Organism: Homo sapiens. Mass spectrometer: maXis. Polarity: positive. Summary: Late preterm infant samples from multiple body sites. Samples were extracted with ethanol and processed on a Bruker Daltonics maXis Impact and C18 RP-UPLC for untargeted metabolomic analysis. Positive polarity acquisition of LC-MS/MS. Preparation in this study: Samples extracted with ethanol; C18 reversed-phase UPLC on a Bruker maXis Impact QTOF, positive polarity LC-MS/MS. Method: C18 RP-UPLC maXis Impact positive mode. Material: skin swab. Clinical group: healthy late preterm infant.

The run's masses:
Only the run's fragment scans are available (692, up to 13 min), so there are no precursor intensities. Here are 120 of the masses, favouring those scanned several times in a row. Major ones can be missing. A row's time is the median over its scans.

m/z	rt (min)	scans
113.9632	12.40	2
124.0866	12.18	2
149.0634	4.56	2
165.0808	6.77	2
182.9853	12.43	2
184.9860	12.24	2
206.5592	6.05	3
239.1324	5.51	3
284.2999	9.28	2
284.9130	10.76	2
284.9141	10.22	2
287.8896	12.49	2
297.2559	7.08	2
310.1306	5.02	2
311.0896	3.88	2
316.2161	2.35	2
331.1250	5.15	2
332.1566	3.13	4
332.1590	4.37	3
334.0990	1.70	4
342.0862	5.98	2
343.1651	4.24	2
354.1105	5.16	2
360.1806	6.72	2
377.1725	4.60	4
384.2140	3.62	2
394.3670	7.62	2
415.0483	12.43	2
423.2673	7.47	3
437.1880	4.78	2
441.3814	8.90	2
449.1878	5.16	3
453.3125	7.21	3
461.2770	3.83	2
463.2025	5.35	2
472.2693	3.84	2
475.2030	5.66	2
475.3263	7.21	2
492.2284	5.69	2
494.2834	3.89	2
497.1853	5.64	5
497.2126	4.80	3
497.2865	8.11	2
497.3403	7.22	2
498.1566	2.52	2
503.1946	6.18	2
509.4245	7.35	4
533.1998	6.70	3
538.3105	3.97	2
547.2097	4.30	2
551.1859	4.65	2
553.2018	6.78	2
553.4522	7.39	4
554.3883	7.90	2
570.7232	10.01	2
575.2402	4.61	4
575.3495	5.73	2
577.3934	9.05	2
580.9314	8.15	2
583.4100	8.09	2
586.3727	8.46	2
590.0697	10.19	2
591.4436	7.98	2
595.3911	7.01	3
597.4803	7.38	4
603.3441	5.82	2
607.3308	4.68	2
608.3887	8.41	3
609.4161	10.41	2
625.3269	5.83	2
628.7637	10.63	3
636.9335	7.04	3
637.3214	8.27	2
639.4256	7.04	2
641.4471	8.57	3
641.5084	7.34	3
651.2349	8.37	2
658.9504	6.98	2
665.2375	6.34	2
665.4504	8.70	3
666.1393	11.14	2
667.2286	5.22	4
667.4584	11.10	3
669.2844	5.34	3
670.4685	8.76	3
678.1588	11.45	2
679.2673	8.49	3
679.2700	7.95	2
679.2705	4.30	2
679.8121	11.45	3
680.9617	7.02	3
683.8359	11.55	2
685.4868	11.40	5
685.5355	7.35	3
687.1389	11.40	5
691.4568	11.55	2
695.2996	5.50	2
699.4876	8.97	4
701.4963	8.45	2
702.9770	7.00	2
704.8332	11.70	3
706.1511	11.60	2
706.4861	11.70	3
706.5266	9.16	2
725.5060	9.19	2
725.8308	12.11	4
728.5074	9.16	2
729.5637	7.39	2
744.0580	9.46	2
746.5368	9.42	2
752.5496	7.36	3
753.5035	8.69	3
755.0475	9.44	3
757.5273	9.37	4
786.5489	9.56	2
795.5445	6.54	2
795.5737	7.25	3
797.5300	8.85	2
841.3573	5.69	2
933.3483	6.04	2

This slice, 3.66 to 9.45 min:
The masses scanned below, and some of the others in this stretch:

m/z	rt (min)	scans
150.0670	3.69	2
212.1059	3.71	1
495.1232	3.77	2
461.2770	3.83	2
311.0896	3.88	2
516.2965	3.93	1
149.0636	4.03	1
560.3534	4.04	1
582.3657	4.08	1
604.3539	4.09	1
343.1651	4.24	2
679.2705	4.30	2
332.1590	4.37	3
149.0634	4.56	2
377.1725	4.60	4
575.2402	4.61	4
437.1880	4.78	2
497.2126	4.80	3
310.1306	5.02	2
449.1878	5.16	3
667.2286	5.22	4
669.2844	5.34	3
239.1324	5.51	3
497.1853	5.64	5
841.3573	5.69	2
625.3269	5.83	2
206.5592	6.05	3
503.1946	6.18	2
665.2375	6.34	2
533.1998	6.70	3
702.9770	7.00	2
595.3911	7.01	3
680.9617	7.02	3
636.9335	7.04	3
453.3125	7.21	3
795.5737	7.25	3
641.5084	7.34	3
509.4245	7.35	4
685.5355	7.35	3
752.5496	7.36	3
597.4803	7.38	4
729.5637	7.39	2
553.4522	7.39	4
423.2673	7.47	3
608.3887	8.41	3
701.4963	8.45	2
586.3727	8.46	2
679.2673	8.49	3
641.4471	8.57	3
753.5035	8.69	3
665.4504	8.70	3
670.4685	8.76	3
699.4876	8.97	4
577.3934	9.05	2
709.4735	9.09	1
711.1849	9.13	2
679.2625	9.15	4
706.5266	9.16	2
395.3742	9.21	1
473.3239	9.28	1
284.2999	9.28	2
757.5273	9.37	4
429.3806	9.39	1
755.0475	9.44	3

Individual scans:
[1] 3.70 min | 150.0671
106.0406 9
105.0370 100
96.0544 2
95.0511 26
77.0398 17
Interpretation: Likely formula C7H7N3O ([M+H]+, ion C7H8N3O+). Much of the strong signal is not assigned to this ion.

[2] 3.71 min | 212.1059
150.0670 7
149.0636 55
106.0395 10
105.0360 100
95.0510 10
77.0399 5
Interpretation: Fragments with one fitting formula: 95.0510 C6H7O+. Ranked ion formulas (unconfirmed): C6H18N3O3S+, score 0.50.

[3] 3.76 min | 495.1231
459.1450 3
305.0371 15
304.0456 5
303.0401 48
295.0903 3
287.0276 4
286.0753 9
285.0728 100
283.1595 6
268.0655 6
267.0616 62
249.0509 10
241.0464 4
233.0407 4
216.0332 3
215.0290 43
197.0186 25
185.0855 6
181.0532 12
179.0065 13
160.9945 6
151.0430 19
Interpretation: Ranked ion formulas (unconfirmed): C21H23N2O12+, score 0.14.

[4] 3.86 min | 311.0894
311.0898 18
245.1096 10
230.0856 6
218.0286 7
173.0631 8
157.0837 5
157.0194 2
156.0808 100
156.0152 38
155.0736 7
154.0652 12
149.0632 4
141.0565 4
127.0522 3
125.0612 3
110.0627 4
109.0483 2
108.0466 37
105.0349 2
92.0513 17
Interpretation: Ranked ion formulas (unconfirmed): C14H19N2O2S2+, score 0.30.

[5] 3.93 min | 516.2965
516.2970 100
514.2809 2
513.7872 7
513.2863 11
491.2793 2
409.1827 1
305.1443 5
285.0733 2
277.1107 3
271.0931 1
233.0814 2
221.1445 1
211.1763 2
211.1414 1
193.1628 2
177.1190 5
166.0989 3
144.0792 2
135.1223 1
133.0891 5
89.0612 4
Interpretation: Ion formula probably C26H46NO7S+. This scan alone may not settle the call.

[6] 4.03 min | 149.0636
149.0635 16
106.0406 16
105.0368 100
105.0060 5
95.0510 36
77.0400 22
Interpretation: Ranked ion formulas (unconfirmed): C6H13O2S+, score 0.53. If C6H13O2S+: assigned product ions: 105.0368 C4H9OS+, 95.0510 C6H7O+, 77.0400 C6H5+.

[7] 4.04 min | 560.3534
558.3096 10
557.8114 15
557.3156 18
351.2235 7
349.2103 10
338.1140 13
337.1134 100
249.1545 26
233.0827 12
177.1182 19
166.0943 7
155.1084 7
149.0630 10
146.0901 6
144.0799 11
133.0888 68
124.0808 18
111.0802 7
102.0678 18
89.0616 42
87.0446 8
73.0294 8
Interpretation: Fragments with one fitting formula: 89.0616 C4H9O2+, 87.0446 C4H7O2+, 73.0294 C3H5O2+. Possible markers: 89.0616 (polyethylene glycol unit).

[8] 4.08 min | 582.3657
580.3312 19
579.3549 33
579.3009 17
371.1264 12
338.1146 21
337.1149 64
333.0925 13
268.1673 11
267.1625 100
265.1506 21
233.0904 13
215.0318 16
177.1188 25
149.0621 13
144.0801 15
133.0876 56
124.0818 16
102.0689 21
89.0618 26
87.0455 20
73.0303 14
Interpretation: Ion formula probably C38H48NO4+. Another ion of the same compound would help confirm this.
Fragment ions: 371.1264: C24H19O4+; 338.1146: C23H16NO2+; 215.0318: C12H7O4+; 144.0801: C10H10N+; 87.0455: C4H7O2+; 73.0303: C3H5O2+

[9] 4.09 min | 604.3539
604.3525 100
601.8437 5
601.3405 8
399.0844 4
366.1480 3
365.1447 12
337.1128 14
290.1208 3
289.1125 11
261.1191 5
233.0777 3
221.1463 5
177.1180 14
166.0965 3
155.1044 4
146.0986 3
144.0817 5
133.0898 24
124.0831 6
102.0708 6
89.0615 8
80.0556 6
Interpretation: Fragments with one fitting formula: 89.0615 C4H9O2+. Possible markers: 89.0615 (polyethylene glycol unit).

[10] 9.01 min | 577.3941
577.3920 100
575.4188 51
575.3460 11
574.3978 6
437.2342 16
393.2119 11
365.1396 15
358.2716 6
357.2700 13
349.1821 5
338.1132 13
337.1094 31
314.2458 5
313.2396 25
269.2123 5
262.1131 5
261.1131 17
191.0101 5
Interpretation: Ion formula probably C28H58NaO10+.

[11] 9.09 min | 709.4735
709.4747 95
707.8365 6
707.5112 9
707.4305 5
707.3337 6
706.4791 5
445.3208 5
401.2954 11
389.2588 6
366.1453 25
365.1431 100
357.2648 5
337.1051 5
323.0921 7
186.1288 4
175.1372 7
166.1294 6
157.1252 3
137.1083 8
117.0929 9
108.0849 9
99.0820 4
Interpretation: Fragments with one fitting formula: 137.1083 C8H13N2+, 117.0929 C6H13O2+.

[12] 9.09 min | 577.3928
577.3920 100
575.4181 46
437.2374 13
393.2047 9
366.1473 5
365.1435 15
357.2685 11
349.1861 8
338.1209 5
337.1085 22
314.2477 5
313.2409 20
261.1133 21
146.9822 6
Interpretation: Ion formula probably C28H58NaO10+.

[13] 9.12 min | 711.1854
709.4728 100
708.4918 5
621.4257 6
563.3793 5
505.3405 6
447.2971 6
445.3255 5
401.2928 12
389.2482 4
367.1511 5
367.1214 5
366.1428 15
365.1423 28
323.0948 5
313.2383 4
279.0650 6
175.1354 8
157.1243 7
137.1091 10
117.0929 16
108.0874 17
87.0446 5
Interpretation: Fragments with one fitting formula: 157.1243 C9H17O2+, 137.1091 C8H13N2+, 117.0929 C6H13O2+.

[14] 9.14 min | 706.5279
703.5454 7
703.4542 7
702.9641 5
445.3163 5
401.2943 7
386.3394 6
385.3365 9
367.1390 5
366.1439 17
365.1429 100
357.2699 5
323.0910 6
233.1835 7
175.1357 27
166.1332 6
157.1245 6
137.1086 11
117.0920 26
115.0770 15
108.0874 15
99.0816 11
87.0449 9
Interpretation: Fragments with one fitting formula: 157.1245 C9H17O2+, 137.1086 C8H13N2+, 87.0449 C4H7O2+.

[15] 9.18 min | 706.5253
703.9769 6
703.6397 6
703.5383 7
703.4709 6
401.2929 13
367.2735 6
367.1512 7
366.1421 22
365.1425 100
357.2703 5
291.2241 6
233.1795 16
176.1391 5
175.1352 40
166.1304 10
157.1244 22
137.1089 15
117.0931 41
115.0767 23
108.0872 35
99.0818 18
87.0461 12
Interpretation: Ion formula probably C41H73NO6P+. Another ion of the same compound would help confirm this.

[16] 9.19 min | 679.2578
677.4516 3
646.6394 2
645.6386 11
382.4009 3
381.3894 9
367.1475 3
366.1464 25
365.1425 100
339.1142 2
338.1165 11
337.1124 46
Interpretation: Ranked ion formulas (unconfirmed): C33H43O15+, score 0.38; C40H39O10+, score 0.10.

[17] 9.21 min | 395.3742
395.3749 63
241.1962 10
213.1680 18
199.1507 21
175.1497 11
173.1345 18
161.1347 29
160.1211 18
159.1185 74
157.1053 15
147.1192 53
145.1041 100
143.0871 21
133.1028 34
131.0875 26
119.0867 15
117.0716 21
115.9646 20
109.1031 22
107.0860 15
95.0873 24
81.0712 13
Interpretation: Fragments with one fitting formula: 109.1031 C8H13+, 95.0873 C7H11+, 81.0712 C6H9+.

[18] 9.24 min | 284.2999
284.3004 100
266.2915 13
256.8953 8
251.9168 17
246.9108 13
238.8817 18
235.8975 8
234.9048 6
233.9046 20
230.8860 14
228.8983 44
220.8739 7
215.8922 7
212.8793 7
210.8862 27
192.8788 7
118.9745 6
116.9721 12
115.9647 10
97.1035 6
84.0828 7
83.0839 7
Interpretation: Likely inorganic or metal-containing ion.

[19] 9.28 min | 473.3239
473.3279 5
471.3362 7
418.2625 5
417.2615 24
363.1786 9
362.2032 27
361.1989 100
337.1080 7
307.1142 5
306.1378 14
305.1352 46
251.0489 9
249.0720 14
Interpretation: Ion formula probably C29H46O3P+. This scan alone may not settle the call. Much of the strong signal is not assigned to this ion.

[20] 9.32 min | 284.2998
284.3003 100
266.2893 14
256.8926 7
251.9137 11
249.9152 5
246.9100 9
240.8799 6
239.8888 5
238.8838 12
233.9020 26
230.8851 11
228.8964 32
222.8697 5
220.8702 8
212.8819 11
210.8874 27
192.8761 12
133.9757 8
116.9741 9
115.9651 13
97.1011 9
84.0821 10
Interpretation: Likely inorganic or metal-containing ion. This scan alone may not settle the call.

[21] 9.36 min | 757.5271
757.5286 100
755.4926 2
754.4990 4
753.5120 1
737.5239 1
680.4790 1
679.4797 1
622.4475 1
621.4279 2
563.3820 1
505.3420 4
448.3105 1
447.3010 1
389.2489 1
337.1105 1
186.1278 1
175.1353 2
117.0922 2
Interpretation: Ion formula probably C42H75N2NaO6P+. Another ion of the same compound would help confirm this.
Fragment ions: 757.5286: precursor; 679.4797: C36H69N2NaO6P+ (C6H6 lost); 117.0922: C6H13O2+

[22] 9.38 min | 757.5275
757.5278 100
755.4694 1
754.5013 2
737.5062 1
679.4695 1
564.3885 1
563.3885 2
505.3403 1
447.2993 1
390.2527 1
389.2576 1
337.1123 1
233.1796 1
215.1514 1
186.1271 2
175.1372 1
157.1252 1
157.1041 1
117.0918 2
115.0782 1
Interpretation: Ion formula probably C42H75N2NaO6P+. Another ion of the same compound would help confirm this.
Fragment ions: 757.5278: precursor; 117.0918: C6H13O2+

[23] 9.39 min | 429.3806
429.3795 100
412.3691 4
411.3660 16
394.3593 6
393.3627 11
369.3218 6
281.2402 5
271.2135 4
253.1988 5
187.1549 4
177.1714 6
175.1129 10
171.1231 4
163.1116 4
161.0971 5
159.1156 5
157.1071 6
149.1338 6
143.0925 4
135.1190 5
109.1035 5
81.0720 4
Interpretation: Neutral losses: 2 H2O to 393.3627. Fragments with one fitting formula: 149.1338 C11H17+.

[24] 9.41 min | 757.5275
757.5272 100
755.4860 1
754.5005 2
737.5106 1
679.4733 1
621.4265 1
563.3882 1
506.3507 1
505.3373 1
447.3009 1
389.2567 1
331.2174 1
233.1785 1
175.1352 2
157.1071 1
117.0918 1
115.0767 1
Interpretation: Ion formula probably C42H75N2NaO6P+. Another ion of the same compound would help confirm this.
Fragment ions: 757.5272: precursor; 117.0918: C6H13O2+; 115.0767: C6H11O2+

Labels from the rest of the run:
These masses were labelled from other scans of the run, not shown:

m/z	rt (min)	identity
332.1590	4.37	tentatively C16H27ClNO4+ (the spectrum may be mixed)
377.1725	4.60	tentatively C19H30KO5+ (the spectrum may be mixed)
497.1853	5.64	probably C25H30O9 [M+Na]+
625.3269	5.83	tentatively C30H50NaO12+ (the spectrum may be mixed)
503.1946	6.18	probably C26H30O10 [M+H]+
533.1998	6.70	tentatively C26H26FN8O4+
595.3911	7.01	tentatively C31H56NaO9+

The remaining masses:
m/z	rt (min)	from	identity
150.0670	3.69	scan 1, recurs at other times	probably C7H7N3O [M+H]+ (the spectrum may be mixed) (perhaps background, or a peak's tail)
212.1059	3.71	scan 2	unlabelled
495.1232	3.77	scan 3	unlabelled
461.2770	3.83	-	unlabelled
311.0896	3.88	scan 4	unlabelled
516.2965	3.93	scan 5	tentatively C26H46NO7S+, in a PEG-type series, so probably a contaminant
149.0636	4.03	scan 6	unlabelled
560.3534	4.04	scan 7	unlabelled
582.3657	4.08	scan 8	tentatively C38H48NO4+
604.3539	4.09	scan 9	unlabelled
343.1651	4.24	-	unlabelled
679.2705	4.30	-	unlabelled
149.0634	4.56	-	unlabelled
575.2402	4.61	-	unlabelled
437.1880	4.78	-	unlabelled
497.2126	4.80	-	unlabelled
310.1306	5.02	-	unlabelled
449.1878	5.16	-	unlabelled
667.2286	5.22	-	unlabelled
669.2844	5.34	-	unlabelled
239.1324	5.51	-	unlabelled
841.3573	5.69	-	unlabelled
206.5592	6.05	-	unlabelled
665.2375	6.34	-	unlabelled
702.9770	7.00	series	likely an ethoxylated polymer, in a series with steps of C2H4O
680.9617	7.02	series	likely an ethoxylated polymer, in a series with steps of C2H4O
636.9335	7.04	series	likely an ethoxylated polymer, in a series with steps of C2H4O
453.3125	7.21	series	likely an ethoxylated polymer, in a series with steps of C2H4O
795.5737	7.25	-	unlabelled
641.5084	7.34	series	likely an ethoxylated polymer, in a series with steps of C2H4O
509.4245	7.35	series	likely an ethoxylated polymer, in a series with steps of C2H4O
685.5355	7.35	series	likely an ethoxylated polymer, in a series with steps of C2H4O
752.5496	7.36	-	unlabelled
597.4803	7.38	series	likely an ethoxylated polymer, in a series with steps of C2H4O
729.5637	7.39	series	likely an ethoxylated polymer, in a series with steps of C2H4O
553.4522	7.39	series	likely an ethoxylated polymer, in a series with steps of C2H4O
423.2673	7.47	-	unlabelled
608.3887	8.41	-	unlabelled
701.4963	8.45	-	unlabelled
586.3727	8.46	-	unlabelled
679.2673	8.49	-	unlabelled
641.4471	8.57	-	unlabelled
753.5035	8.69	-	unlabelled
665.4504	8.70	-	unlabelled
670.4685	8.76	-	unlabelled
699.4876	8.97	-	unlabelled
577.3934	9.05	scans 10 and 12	tentatively C28H58NaO10+
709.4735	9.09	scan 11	unlabelled
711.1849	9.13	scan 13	unlabelled
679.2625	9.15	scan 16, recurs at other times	unlabelled (perhaps background, or a peak's tail)
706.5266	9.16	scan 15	tentatively C41H73NO6P+
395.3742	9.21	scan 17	unlabelled
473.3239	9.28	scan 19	tentatively C29H46O3P+ (the spectrum may be mixed)
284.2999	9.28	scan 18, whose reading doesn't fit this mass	unlabelled
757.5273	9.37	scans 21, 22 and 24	tentatively C42H75N2NaO6P+
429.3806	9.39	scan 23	unlabelled
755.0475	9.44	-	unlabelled